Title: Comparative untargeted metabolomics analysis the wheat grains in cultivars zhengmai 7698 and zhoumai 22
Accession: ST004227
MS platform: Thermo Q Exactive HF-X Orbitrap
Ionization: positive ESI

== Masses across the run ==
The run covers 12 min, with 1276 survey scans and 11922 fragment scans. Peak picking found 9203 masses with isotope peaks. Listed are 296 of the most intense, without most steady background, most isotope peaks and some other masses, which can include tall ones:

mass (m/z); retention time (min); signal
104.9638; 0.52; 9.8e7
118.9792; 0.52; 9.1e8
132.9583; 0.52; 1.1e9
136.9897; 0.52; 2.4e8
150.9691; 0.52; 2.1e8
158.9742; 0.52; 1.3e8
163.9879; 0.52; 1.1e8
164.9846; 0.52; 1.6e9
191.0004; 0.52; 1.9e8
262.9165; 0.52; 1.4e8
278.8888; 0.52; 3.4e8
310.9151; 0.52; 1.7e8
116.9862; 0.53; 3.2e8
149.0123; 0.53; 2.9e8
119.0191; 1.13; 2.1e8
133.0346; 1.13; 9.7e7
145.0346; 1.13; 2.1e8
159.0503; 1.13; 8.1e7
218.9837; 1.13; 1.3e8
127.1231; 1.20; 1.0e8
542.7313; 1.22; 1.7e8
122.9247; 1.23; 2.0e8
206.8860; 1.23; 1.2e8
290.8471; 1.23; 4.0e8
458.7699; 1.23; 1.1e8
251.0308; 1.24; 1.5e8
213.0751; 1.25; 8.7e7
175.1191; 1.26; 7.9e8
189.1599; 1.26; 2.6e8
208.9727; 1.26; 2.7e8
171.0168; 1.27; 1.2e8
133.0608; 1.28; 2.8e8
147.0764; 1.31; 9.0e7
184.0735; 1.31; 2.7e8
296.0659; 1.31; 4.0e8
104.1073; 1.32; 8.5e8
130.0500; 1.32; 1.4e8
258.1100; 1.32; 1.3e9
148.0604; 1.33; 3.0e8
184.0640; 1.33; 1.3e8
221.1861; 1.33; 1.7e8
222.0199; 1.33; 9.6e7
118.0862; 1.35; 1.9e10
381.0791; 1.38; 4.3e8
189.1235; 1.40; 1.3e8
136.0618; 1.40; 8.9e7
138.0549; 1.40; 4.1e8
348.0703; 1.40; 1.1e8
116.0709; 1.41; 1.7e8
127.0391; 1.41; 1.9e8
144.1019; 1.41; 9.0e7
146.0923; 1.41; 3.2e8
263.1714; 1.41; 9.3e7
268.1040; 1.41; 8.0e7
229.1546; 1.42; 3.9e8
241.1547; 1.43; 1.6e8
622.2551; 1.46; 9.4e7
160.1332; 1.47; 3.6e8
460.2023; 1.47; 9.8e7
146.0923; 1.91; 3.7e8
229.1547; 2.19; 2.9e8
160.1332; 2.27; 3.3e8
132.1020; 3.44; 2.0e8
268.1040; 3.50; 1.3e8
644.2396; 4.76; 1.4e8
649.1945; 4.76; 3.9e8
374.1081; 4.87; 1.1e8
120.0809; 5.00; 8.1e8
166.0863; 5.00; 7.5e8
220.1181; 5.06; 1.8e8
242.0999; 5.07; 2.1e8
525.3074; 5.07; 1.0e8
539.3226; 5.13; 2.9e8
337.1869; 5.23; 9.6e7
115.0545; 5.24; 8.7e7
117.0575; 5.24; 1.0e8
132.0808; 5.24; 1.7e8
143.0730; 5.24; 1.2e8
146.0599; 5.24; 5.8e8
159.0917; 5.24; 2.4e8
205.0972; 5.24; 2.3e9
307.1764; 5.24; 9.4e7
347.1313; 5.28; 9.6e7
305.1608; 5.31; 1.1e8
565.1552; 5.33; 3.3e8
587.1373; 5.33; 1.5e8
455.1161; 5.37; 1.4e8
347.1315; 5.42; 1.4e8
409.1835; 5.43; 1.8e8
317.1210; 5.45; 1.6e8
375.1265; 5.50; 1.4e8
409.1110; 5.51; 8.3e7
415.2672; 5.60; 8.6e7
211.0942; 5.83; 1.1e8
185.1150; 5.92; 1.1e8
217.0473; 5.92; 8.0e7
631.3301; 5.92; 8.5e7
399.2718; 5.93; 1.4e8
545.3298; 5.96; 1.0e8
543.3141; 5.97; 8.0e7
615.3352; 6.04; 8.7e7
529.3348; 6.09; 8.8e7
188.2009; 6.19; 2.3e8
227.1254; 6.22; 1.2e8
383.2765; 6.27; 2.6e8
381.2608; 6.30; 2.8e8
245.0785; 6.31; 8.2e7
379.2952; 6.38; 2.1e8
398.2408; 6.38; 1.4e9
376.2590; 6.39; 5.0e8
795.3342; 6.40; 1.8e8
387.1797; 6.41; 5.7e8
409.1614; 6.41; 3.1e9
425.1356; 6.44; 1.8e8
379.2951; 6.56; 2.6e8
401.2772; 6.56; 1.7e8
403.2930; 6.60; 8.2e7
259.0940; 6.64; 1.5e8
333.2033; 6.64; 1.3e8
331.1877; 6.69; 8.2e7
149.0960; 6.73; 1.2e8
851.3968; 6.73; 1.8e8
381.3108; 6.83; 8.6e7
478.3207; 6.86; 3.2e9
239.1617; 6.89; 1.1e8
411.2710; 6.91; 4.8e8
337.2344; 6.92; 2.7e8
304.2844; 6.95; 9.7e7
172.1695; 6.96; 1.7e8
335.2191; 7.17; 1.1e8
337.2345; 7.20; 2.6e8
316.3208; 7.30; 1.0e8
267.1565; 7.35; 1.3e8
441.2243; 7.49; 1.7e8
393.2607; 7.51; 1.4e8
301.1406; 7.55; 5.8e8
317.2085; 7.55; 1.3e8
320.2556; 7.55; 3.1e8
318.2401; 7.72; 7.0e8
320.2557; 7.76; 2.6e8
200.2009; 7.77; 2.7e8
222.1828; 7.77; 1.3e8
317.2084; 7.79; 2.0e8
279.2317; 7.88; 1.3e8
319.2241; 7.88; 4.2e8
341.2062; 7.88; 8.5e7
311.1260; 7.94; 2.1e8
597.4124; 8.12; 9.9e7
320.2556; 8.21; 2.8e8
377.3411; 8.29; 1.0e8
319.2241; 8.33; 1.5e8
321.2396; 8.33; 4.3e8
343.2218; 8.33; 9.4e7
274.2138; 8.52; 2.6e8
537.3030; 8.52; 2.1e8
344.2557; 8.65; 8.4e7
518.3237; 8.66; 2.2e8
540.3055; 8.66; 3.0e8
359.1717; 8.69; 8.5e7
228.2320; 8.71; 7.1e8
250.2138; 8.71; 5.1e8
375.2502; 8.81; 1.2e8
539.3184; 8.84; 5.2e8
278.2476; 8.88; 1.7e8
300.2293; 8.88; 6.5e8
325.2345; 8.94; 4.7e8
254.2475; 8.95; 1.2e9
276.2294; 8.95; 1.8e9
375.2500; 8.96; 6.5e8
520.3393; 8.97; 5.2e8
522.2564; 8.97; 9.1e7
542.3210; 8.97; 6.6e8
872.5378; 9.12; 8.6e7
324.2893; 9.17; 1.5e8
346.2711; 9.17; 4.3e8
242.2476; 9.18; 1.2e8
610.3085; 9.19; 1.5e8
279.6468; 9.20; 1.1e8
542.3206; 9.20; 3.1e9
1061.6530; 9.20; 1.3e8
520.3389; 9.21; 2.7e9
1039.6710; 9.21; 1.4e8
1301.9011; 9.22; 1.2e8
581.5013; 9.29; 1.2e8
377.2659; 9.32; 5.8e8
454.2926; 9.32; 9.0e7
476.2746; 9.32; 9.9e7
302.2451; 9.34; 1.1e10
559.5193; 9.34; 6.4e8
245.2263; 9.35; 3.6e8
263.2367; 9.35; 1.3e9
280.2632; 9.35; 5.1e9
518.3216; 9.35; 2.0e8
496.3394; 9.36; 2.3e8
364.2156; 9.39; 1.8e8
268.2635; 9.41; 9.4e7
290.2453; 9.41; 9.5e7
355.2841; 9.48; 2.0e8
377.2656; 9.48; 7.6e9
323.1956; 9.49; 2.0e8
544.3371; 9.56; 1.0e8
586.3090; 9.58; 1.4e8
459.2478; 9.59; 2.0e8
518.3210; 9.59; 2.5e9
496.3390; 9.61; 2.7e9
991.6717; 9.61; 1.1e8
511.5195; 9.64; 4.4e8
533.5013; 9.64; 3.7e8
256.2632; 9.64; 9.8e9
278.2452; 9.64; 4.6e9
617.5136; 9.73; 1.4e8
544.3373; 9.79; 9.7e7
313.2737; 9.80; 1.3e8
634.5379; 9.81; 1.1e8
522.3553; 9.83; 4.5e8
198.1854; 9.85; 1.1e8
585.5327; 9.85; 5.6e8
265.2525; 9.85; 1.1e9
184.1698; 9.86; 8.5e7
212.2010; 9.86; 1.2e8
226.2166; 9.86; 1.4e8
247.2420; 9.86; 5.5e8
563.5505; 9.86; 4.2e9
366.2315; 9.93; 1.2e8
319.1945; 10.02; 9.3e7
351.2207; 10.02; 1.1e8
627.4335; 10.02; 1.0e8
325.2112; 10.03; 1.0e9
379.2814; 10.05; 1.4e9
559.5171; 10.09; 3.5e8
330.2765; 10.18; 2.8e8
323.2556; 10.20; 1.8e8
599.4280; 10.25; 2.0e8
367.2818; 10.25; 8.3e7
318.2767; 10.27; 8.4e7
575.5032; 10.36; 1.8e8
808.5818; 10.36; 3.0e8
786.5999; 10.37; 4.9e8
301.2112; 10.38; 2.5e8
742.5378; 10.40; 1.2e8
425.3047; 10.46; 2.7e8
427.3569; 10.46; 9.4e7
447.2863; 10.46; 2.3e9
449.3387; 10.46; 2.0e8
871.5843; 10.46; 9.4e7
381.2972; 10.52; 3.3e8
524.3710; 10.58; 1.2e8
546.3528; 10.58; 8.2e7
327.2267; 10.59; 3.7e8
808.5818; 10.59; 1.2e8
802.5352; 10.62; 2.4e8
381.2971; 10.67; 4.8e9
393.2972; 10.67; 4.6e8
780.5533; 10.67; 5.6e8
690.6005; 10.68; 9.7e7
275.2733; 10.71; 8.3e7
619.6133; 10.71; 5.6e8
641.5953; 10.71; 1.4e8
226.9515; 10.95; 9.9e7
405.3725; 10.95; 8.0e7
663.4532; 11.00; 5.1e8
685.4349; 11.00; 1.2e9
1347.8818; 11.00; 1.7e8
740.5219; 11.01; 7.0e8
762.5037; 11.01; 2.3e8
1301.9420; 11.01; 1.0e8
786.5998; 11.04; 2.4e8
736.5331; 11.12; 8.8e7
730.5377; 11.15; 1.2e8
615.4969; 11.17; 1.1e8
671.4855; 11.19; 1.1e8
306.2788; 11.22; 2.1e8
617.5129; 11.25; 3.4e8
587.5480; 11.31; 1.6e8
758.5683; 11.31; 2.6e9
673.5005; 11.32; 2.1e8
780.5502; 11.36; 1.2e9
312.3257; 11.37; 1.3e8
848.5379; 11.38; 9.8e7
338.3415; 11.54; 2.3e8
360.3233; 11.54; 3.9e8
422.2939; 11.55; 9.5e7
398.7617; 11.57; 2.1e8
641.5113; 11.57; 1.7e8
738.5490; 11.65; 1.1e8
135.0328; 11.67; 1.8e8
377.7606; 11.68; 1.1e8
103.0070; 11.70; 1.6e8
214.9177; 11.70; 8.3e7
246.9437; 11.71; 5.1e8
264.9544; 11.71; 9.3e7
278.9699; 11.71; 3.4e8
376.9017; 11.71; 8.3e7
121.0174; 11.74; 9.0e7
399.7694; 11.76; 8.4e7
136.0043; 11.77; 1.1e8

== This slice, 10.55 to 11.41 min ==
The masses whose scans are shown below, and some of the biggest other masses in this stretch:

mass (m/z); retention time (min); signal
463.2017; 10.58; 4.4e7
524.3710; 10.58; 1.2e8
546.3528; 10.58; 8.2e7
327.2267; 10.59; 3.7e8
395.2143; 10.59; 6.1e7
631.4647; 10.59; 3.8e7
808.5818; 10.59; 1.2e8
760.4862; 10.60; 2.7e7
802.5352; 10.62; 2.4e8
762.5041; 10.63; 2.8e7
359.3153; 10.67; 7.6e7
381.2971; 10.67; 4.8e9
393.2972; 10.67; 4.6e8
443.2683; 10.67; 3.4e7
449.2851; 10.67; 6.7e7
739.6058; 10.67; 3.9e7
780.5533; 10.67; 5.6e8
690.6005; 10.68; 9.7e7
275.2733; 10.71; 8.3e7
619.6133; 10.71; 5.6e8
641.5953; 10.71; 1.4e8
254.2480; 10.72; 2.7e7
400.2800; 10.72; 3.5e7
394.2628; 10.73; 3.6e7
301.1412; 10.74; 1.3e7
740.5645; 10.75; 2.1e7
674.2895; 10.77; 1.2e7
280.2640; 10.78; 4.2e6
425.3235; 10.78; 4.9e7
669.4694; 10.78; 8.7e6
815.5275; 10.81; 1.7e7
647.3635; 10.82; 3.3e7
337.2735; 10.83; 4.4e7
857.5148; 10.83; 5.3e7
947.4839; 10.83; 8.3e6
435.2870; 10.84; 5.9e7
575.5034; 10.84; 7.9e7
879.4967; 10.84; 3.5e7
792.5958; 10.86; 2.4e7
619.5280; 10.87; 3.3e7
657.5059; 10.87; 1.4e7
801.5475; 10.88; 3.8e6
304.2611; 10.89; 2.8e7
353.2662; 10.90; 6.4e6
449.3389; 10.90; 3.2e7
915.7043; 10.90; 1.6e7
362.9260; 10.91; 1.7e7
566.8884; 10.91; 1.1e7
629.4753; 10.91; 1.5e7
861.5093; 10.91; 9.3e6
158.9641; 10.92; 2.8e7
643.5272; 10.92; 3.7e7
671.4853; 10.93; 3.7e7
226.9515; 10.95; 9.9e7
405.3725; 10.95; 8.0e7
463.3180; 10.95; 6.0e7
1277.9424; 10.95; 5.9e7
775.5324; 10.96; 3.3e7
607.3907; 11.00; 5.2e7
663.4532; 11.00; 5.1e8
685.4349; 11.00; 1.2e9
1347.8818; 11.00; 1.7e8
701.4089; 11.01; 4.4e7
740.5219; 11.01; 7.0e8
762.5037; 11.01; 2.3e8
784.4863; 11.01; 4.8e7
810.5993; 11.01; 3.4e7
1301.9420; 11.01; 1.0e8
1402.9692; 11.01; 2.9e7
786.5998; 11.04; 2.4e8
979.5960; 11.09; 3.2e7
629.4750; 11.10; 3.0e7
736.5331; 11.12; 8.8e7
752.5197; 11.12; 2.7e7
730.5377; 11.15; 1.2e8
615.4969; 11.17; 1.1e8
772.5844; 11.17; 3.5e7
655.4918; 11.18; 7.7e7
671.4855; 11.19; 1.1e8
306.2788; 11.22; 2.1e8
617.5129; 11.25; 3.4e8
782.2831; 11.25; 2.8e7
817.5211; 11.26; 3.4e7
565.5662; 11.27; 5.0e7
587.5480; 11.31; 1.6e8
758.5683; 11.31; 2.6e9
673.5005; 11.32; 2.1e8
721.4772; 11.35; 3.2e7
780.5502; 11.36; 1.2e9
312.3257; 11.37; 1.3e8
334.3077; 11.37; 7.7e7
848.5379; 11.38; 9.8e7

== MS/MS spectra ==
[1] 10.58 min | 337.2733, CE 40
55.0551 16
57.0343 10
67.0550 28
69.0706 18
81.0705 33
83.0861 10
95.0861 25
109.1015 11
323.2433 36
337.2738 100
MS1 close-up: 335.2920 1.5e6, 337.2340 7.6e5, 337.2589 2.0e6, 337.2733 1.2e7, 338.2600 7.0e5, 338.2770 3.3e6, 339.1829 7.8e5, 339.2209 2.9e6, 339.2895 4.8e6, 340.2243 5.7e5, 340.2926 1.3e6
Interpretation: Ion formula C21H37O3+; adduct and structure open.
Fragment ions:
- 337.2738: precursor
- 109.1015: C8H13+
- 95.0861: C7H11+
- 83.0861: C6H11+
- 81.0705: C6H9+
- 69.0706: C5H9+
- 67.0550: C5H7+
- 57.0343: C3H5O+
- 55.0551: C4H7+

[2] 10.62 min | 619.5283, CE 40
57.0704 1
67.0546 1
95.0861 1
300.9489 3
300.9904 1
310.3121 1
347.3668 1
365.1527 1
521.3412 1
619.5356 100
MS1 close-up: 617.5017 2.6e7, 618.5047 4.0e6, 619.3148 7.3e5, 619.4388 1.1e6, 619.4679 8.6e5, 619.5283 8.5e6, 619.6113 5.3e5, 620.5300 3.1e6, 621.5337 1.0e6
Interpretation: Small ions: 95.0861 C7H11+, 67.0546 C5H7+, 57.0704 C4H9+.

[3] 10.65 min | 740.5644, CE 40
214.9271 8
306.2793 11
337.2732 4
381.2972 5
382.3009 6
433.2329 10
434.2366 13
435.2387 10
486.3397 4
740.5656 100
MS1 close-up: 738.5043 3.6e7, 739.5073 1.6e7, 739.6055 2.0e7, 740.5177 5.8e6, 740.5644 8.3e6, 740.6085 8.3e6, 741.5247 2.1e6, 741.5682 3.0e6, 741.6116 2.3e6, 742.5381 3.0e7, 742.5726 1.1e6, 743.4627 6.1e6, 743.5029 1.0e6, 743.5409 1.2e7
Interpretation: No annotation. The spectrum may be mixed.

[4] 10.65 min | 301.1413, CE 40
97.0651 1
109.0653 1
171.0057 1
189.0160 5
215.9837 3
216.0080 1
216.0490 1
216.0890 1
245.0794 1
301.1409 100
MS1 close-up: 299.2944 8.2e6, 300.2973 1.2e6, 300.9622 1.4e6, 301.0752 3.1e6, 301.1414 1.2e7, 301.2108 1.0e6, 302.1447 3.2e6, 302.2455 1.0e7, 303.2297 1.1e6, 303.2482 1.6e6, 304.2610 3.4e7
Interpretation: Ion C16H22NaO4+, likely [M+Na]+ of C16H22O4; structure open.
Fragment ions:
- 301.1409: precursor
- 245.0794: C12H14NaO4+
- 189.0160: C8H6NaO4+
- 109.0653: C7H9O+
- 97.0651: C6H9O+
Ranked candidates for C16H22O4 [M+Na]+:
- Dibutyl phthalate, CCCCOC(=O)c1ccccc1C(=O)OCCCC: 0.25
- Diisobutyl phthalate, CC(C)COC(=O)c1ccccc1C(=O)OCC(C)C: 0.17
- di-sec-butyl phthalate, CCC(C)OC(=O)c1ccccc1C(=O)OC(C)CC: 0.04
- something else: 0.54

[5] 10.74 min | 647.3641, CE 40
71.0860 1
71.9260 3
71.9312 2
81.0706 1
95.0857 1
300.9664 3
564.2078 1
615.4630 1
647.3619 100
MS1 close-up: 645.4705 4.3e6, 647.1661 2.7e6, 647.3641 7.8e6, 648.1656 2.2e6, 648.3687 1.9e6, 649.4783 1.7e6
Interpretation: Small ions: 95.0857 C7H11+, 81.0706 C6H9+, 71.0860 C5H11+.

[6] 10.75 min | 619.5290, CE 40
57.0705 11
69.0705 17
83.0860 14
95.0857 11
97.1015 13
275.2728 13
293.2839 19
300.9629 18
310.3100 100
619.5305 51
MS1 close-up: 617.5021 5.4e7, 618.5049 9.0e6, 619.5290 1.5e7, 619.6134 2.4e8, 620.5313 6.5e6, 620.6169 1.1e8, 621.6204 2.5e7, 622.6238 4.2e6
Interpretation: Small ions: 97.1015 C7H13+, 95.0857 C7H11+, 83.0860 C6H11+, 69.0705 C5H9+, 57.0705 C4H9+. The spectrum may be mixed.

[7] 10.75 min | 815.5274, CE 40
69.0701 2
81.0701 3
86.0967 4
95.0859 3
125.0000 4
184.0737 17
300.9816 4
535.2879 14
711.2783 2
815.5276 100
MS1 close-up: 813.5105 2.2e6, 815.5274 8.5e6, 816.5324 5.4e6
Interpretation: Small ions: 95.0859 C7H11+, 86.0967 C5H12N+, 81.0701 C6H9+, 69.0701 C5H9+.

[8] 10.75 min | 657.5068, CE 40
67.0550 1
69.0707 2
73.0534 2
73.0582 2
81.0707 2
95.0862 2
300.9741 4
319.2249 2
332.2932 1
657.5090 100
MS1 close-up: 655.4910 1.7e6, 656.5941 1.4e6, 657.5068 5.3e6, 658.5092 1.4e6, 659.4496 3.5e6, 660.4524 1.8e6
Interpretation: Ion formula C39H70NaO6+; adduct and structure open. A better scan would help confirm this.

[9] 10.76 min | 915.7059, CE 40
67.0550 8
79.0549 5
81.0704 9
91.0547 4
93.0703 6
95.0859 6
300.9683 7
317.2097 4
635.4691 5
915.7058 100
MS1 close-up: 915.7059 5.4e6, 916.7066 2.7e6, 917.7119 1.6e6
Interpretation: Ion C57H96NaO7+, likely [M+Na]+ of C57H96O7; structure open.
Fragment ions:
- 915.7058: precursor
- 317.2097: C18H30NaO3+
- 95.0859: C7H11+
- 93.0703: C7H9+
- 91.0547: C7H7+
- 81.0704: C6H9+
- 79.0549: C6H7+
- 67.0550: C5H7+

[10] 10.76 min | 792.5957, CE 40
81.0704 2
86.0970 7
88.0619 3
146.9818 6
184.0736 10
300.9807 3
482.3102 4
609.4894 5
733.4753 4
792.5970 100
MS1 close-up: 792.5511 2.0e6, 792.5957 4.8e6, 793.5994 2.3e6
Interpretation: Small ions: 86.0970 C5H12N+, 81.0704 C6H9+.

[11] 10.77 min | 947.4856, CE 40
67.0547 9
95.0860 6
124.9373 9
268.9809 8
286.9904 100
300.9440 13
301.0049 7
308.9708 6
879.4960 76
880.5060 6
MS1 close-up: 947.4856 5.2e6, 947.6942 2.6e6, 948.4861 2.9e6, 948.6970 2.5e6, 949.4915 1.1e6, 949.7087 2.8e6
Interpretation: Small ions: 95.0860 C7H11+, 67.0547 C5H7+.

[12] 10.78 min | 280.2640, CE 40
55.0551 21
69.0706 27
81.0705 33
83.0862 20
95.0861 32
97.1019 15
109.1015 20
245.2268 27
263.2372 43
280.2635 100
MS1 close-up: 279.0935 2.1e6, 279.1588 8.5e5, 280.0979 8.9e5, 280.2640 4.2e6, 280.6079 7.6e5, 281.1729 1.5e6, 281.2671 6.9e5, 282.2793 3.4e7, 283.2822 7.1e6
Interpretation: Ion formula C18H34NO+; adduct and structure open.
Fragment ions:
- 280.2635: precursor
- 263.2372: C18H31O+
- 245.2268: C18H29+
- 109.1015: C8H13+
- 97.1019: C7H13+
- 95.0861: C7H11+
- 83.0862: C6H11+
- 81.0705: C6H9+
- 69.0706: C5H9+
- 55.0551: C4H7+

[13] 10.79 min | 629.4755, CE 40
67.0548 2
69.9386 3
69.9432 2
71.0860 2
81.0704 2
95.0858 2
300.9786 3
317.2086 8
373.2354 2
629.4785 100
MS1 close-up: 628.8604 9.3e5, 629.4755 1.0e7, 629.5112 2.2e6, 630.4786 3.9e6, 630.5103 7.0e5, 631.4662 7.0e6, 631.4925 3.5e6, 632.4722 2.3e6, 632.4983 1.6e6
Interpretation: Tentative composition C37H66NaO6+.
Fragment ions:
- 629.4785: precursor
- 373.2354: C21H34NaO4+
- 317.2086: C18H30NaO3+
- 95.0858: C7H11+
- 81.0704: C6H9+
- 71.0860: C5H11+
- 67.0548: C5H7+

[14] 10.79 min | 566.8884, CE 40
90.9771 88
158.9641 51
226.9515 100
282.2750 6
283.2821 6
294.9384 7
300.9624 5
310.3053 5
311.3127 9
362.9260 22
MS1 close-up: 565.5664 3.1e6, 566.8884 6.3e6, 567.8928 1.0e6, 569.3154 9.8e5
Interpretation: Likely salt cluster ion.

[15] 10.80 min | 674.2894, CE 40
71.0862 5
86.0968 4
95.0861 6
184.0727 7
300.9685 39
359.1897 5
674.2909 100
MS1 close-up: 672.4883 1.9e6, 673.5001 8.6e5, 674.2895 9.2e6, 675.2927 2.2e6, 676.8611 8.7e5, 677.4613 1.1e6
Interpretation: Ranked ion formulas (unconfirmed): C26H49N3O15P+ 0.19. Small ions: 95.0861 C7H11+, 86.0968 C5H12N+, 71.0862 C5H11+.

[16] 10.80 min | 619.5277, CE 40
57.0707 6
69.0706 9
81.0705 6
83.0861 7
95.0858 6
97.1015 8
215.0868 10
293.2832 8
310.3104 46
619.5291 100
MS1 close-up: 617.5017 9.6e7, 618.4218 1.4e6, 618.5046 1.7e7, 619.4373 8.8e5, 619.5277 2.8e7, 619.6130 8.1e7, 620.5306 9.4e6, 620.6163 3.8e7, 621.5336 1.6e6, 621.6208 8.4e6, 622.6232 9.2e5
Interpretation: Tentative composition C39H71O5+. A better scan would help confirm this. The spectrum may be mixed.

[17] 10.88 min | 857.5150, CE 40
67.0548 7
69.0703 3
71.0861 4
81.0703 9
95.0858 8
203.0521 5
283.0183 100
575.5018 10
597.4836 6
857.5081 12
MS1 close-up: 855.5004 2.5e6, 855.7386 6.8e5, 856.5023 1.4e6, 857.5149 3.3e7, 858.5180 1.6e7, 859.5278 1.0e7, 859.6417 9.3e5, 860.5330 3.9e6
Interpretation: Ion formula C43H79NaO13P+; adduct and structure open.

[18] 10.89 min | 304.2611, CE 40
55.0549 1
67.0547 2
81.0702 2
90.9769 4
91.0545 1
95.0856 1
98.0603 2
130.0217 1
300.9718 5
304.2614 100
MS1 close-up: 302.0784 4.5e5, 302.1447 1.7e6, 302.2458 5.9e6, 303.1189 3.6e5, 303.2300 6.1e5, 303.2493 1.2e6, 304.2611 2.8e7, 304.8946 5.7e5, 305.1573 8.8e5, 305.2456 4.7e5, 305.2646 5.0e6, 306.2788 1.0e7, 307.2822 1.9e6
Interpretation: Tentative composition C18H35NNaO+. Possibly formed in the source.

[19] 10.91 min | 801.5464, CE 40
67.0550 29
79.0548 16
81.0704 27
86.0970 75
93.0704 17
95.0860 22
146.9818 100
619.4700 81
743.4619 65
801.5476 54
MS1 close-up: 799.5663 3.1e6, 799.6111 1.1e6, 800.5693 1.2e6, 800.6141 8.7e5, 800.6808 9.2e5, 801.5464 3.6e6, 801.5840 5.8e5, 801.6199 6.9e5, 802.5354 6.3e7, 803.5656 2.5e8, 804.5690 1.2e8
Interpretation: Small ions: 95.0860 C7H11+, 93.0704 C7H9+, 86.0970 C5H12N+, 81.0704 C6H9+, 79.0548 C6H7+, 67.0550 C5H7+.

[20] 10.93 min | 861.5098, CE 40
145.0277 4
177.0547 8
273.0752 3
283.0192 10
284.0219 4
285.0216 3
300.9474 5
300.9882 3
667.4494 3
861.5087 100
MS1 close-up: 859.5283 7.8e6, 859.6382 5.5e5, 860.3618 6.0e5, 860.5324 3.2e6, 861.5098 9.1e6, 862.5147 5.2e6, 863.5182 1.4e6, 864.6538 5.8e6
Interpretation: Not annotated.

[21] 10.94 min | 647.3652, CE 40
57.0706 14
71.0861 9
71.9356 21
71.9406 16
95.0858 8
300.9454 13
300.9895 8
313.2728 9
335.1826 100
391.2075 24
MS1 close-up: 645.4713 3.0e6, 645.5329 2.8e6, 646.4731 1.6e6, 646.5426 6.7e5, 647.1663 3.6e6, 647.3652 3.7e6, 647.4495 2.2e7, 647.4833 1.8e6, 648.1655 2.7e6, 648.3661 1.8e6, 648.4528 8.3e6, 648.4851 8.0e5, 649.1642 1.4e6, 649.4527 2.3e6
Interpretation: Small ions: 95.0858 C7H11+, 71.0861 C5H11+, 57.0706 C4H9+. The spectrum may be mixed.

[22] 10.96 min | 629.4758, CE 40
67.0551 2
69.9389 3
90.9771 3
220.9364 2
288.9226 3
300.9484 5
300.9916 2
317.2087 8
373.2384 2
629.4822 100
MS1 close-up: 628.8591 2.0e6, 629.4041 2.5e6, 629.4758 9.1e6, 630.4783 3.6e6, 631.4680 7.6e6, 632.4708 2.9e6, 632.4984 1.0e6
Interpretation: Small ions: 67.0551 C5H7+.

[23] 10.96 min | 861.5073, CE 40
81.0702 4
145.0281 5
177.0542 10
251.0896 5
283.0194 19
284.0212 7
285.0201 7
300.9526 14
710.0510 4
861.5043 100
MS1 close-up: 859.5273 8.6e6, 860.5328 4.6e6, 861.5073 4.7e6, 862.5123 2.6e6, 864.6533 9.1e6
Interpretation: Small ions: 81.0702 C6H9+.

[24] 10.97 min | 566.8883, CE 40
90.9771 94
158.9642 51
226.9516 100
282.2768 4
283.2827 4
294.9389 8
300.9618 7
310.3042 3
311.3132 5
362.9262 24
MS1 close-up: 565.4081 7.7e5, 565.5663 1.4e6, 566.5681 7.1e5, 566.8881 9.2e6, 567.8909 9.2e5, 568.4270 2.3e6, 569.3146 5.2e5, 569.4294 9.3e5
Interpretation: Likely salt cluster ion.

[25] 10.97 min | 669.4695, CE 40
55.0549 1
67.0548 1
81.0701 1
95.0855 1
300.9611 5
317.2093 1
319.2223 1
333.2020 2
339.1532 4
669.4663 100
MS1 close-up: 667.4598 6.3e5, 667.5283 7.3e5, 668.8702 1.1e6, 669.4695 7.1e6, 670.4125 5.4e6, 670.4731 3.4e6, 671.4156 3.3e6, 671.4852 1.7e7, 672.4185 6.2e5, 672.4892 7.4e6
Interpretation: Small ions: 95.0855 C7H11+, 81.0701 C6H9+, 67.0548 C5H7+, 55.0549 C4H7+.

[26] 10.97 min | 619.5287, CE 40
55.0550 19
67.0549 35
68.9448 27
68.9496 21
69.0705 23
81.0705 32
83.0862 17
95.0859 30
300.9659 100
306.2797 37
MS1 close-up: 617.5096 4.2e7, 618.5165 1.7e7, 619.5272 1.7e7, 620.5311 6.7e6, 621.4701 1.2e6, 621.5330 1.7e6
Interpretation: Tentative composition C39H71O5+. A better scan would help confirm this.
Fragment ions:
- 95.0859: C7H11+
- 83.0862: C6H11+
- 81.0705: C6H9+
- 69.0705: C5H9+
- 67.0549: C5H7+
- 55.0550: C4H7+

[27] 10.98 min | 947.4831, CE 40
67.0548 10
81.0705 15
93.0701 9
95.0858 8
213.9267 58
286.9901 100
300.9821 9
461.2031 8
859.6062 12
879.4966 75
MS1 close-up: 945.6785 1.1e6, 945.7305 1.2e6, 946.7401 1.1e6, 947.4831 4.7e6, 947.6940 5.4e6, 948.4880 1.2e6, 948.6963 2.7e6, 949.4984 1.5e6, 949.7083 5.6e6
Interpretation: Small ions: 95.0858 C7H11+, 93.0701 C7H9+, 81.0705 C6H9+, 67.0548 C5H7+. The spectrum may be mixed.

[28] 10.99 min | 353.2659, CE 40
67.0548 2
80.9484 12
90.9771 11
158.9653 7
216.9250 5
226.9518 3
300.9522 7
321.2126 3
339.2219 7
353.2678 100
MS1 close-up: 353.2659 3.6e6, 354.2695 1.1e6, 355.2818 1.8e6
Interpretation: Tentative composition C19H38NaO4+. A better scan would help confirm this.

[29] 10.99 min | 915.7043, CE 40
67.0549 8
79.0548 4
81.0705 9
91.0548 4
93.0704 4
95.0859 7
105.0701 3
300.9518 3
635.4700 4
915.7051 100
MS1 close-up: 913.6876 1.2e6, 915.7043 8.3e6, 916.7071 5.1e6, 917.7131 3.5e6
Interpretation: Ion C57H96NaO7+, likely [M+Na]+ of C57H96O7; structure open.
Fragment ions:
- 915.7051: precursor
- 635.4700: C41H63O5+
- 105.0701: C8H9+
- 95.0859: C7H11+
- 93.0704: C7H9+
- 91.0548: C7H7+
- 81.0705: C6H9+
- 79.0548: C6H7+
- 67.0549: C5H7+

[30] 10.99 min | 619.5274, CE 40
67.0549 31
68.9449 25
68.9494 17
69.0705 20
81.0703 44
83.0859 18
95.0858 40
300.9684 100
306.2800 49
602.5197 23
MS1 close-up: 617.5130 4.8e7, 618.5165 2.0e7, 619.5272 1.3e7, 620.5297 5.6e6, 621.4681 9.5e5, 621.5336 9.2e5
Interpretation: Tentative composition C39H71O5+. A better scan would help confirm this. Much of the strong signal is not assigned to this ion.

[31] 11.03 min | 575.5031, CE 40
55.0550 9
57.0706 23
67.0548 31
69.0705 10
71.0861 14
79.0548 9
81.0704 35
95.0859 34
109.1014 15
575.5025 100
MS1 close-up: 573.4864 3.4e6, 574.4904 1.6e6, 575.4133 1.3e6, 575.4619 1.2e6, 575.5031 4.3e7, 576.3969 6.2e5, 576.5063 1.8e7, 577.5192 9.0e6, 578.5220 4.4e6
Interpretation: Appears at about the same time as scan 17, whose fragments include this mass, so it may be a piece broken off in the ion source. From this scan alone: Ion formula C37H67O4+; adduct and structure open.
Fragment ions:
- 575.5025: precursor
- 109.1014: C8H13+
- 95.0859: C7H11+
- 81.0704: C6H9+
- 79.0548: C6H7+
- 71.0861: C5H11+
- 69.0705: C5H9+
- 67.0548: C5H7+
- 57.0706: C4H9+
- 55.0550: C4H7+

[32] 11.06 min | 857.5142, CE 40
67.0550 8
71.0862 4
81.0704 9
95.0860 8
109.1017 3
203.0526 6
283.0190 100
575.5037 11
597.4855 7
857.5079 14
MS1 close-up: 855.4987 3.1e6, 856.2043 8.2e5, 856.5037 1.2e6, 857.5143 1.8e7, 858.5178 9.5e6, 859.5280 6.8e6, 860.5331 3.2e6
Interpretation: Ion C43H79NaO13P+, likely [M+Na]+ of C43H79O13P; structure open. Likely class: Glycerophospholipids.
Fragment ions:
- 857.5079: precursor
- 283.0190: C6H13NaO9P+
- 203.0526: C6H12NaO6+
- 95.0860: C7H11+
- 81.0704: C6H9+
- 67.0550: C5H7+

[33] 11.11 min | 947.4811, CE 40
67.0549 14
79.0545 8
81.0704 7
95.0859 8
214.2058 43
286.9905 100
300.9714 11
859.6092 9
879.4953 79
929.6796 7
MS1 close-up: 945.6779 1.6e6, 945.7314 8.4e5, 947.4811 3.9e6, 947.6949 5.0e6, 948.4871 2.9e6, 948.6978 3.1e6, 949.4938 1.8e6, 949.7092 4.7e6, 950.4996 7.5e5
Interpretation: Small ions: 95.0859 C7H11+, 81.0704 C6H9+, 79.0545 C6H7+, 67.0549 C5H7+. The spectrum may be mixed.

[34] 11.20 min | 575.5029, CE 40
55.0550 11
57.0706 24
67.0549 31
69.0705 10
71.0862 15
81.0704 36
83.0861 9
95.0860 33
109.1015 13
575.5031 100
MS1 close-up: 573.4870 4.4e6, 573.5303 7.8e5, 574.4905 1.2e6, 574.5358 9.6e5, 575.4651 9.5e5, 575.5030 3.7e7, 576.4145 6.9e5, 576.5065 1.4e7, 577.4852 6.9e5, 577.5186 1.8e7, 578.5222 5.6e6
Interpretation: Elutes with scan 32, which has this ion among its fragments, so it may be a piece broken off in the ion source. Without that clue: Ion C37H67O4+, likely [M+H-H2O]+ of C37H68O5; structure open.
Fragment ions:
- 575.5031: precursor
- 109.1015: C8H13+
- 95.0860: C7H11+
- 83.0861: C6H11+
- 81.0704: C6H9+
- 71.0862: C5H11+
- 69.0705: C5H9+
- 67.0549: C5H7+
- 57.0706: C4H9+
- 55.0550: C4H7+

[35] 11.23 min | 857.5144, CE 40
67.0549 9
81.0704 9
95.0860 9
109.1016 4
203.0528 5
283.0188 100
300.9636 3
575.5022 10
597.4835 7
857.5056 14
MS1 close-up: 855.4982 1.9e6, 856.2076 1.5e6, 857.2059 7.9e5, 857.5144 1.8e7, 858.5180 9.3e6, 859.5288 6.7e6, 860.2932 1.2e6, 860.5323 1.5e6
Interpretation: Ion C43H79NaO13P+, likely [M+Na]+ of C43H79O13P; structure open.
Fragment ions:
- 575.5022: C35H68NaO4+
- 283.0188: C6H13NaO9P+
- 203.0528: C6H12NaO6+
- 95.0860: C7H11+
- 81.0704: C6H9+
- 67.0549: C5H7+

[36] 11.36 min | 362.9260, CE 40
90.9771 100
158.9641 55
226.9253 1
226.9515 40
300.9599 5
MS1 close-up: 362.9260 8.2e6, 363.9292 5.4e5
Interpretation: Likely salt cluster ion.

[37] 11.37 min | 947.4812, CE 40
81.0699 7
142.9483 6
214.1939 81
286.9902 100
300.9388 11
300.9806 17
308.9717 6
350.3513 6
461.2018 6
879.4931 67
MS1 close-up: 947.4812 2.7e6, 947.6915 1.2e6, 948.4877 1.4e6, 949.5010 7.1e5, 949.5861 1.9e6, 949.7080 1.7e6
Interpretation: Small ions: 81.0699 C6H9+.

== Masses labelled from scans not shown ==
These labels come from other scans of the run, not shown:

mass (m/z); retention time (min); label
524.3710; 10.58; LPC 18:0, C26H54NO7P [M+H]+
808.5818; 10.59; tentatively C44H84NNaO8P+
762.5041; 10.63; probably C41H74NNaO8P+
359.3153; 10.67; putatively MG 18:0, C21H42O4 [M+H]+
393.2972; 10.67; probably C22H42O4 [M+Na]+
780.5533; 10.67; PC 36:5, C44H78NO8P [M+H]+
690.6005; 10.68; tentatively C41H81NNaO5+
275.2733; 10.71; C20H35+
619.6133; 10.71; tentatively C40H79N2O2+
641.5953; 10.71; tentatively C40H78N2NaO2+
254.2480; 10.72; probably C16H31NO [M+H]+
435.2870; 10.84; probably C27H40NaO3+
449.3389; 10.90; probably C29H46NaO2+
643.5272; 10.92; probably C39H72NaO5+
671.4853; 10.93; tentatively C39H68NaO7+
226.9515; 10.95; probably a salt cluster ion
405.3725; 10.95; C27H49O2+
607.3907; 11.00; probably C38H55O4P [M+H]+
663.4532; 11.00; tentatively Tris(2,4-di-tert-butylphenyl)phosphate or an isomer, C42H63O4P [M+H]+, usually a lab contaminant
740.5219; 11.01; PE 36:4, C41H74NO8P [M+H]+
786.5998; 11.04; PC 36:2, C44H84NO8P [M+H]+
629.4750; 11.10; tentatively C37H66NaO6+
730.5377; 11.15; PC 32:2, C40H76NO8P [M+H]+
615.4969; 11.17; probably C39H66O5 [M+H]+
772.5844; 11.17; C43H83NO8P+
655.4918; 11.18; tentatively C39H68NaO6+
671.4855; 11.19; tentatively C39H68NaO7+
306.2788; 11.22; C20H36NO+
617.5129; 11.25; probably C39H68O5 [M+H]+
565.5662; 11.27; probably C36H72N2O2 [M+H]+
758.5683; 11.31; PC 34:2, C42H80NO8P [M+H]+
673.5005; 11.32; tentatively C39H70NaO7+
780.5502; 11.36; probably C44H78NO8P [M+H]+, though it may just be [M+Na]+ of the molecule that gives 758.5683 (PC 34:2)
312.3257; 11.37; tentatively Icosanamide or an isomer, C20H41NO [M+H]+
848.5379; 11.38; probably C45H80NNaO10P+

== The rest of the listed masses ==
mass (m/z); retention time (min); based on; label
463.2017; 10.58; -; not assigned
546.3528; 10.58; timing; probably [M+Na]+ of the molecule that gives 524.3710 (LPC 18:0)
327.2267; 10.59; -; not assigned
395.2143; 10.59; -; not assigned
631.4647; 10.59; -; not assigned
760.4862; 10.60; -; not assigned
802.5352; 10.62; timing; probably [M+Na]+ of the molecule that gives 780.5533 (PC 36:5)
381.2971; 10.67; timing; probably [M+Na]+ of the molecule that gives 359.3153 (putatively MG 18:0)
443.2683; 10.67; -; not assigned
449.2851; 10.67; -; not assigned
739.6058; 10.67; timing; probably [2M+Na]+ of the molecule that gives 359.3153 (putatively MG 18:0)
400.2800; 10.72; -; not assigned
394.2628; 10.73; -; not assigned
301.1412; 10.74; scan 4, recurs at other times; probably C16H22O4 [M+Na]+ (perhaps background, or a peak's tail)
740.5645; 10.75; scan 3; not assigned
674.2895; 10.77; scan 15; not assigned
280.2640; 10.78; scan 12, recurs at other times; C18H34NO+ (perhaps background, or a peak's tail)
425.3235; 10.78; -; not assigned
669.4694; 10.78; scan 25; not assigned
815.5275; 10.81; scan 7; not assigned
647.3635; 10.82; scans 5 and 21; not assigned
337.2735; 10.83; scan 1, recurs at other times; C21H37O3+ (perhaps background, or a peak's tail)
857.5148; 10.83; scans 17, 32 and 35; probably C43H79O13P [M+Na]+
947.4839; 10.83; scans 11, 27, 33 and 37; not assigned
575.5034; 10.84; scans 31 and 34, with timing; C37H67O4+, probably an in-source fragment of the molecule that gives 857.5148 (C43H79O13P)
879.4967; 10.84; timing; probably [M+2Na-H]+ of the molecule that gives 857.5148 (C43H79O13P)
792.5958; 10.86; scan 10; not assigned
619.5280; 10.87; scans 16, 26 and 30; tentatively C39H71O5+ (the spectrum may be mixed)
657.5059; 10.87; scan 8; probably C39H70NaO6+
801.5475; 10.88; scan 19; not assigned
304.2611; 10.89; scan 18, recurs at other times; tentatively C18H35NNaO+ (perhaps background, or a peak's tail)
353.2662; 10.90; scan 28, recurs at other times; tentatively C19H38NaO4+ (perhaps background, or a peak's tail)
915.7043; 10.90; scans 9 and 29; probably C57H96O7 [M+Na]+
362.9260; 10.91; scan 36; probably a salt cluster ion
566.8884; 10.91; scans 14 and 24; probably a salt cluster ion
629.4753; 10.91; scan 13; tentatively C37H66NaO6+
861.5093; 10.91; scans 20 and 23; not assigned
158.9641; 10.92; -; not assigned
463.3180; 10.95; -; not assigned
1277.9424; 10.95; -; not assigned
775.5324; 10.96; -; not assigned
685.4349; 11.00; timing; probably [M+Na]+ of the molecule that gives 663.4532 (tentatively Tris(2,4-di-tert-butylphenyl)phosphate or an isomer), usually a lab contaminant
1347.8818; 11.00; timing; probably [2M+Na]+ of the molecule that gives 663.4532 (tentatively Tris(2,4-di-tert-butylphenyl)phosphate or an isomer), usually a lab contaminant
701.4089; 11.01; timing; probably [M+K]+ of the molecule that gives 663.4532 (tentatively Tris(2,4-di-tert-butylphenyl)phosphate or an isomer), usually a lab contaminant
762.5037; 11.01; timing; probably [M+Na]+ of the molecule that gives 740.5219 (PE 36:4)
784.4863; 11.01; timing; probably [M+2Na-H]+ of the molecule that gives 740.5219 (PE 36:4)
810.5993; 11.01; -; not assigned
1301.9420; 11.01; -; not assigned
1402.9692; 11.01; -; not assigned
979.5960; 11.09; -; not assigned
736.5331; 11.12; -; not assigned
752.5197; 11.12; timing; probably [M+Na]+ of the molecule that gives 730.5377 (PC 32:2)
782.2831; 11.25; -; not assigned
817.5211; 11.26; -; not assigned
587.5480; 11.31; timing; probably [M+Na]+ of the molecule that gives 565.5662 (C36H72N2O2)
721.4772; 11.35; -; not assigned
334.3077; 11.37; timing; probably [M+Na]+ of the molecule that gives 312.3257 (tentatively Icosanamide or an isomer)

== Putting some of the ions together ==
- At 10.58 min, 2 masses probably come from one molecule, LPC 18:0 (C26H54NO7P): 524.3710 [M+H]+ and 546.3528 [M+Na]+.
- At 10.67 min, 2 masses probably come from one molecule, PC 36:5 (C44H78NO8P): 780.5533 [M+H]+ and 802.5352 [M+Na]+.
- At 10.67 min, 3 masses probably come from one molecule, putatively MG 18:0 (C21H42O4): 359.3153 [M+H]+, 381.2971 [M+Na]+ and 739.6058 [2M+Na]+.
- At 10.83 min, 3 masses probably come from one molecule, C43H79O13P: 857.5148 [M+Na]+, 879.4967 [M+2Na-H]+ and 575.5034 fragment.
- At 11.00 min, 4 masses probably come from one molecule, tentatively Tris(2,4-di-tert-butylphenyl)phosphate or an isomer (C42H63O4P), usually a lab contaminant: 663.4532 [M+H]+, 685.4349 [M+Na]+, 701.4089 [M+K]+ and 1347.8818 [2M+Na]+.
- At 11.01 min, 3 masses probably come from one molecule, PE 36:4 (C41H74NO8P): 740.5219 [M+H]+, 762.5037 [M+Na]+ and 784.4863 [M+2Na-H]+.
- At 11.15 min, 2 masses probably come from one molecule, PC 32:2 (C40H76NO8P): 730.5377 [M+H]+ and 752.5197 [M+Na]+.
- At 11.27 min, 2 masses probably come from one molecule, C36H72N2O2: 565.5662 [M+H]+ and 587.5480 [M+Na]+.
- At 11.37 min, 2 masses probably come from one molecule, tentatively Icosanamide or an isomer (C20H41NO): 312.3257 [M+H]+ and 334.3077 [M+Na]+.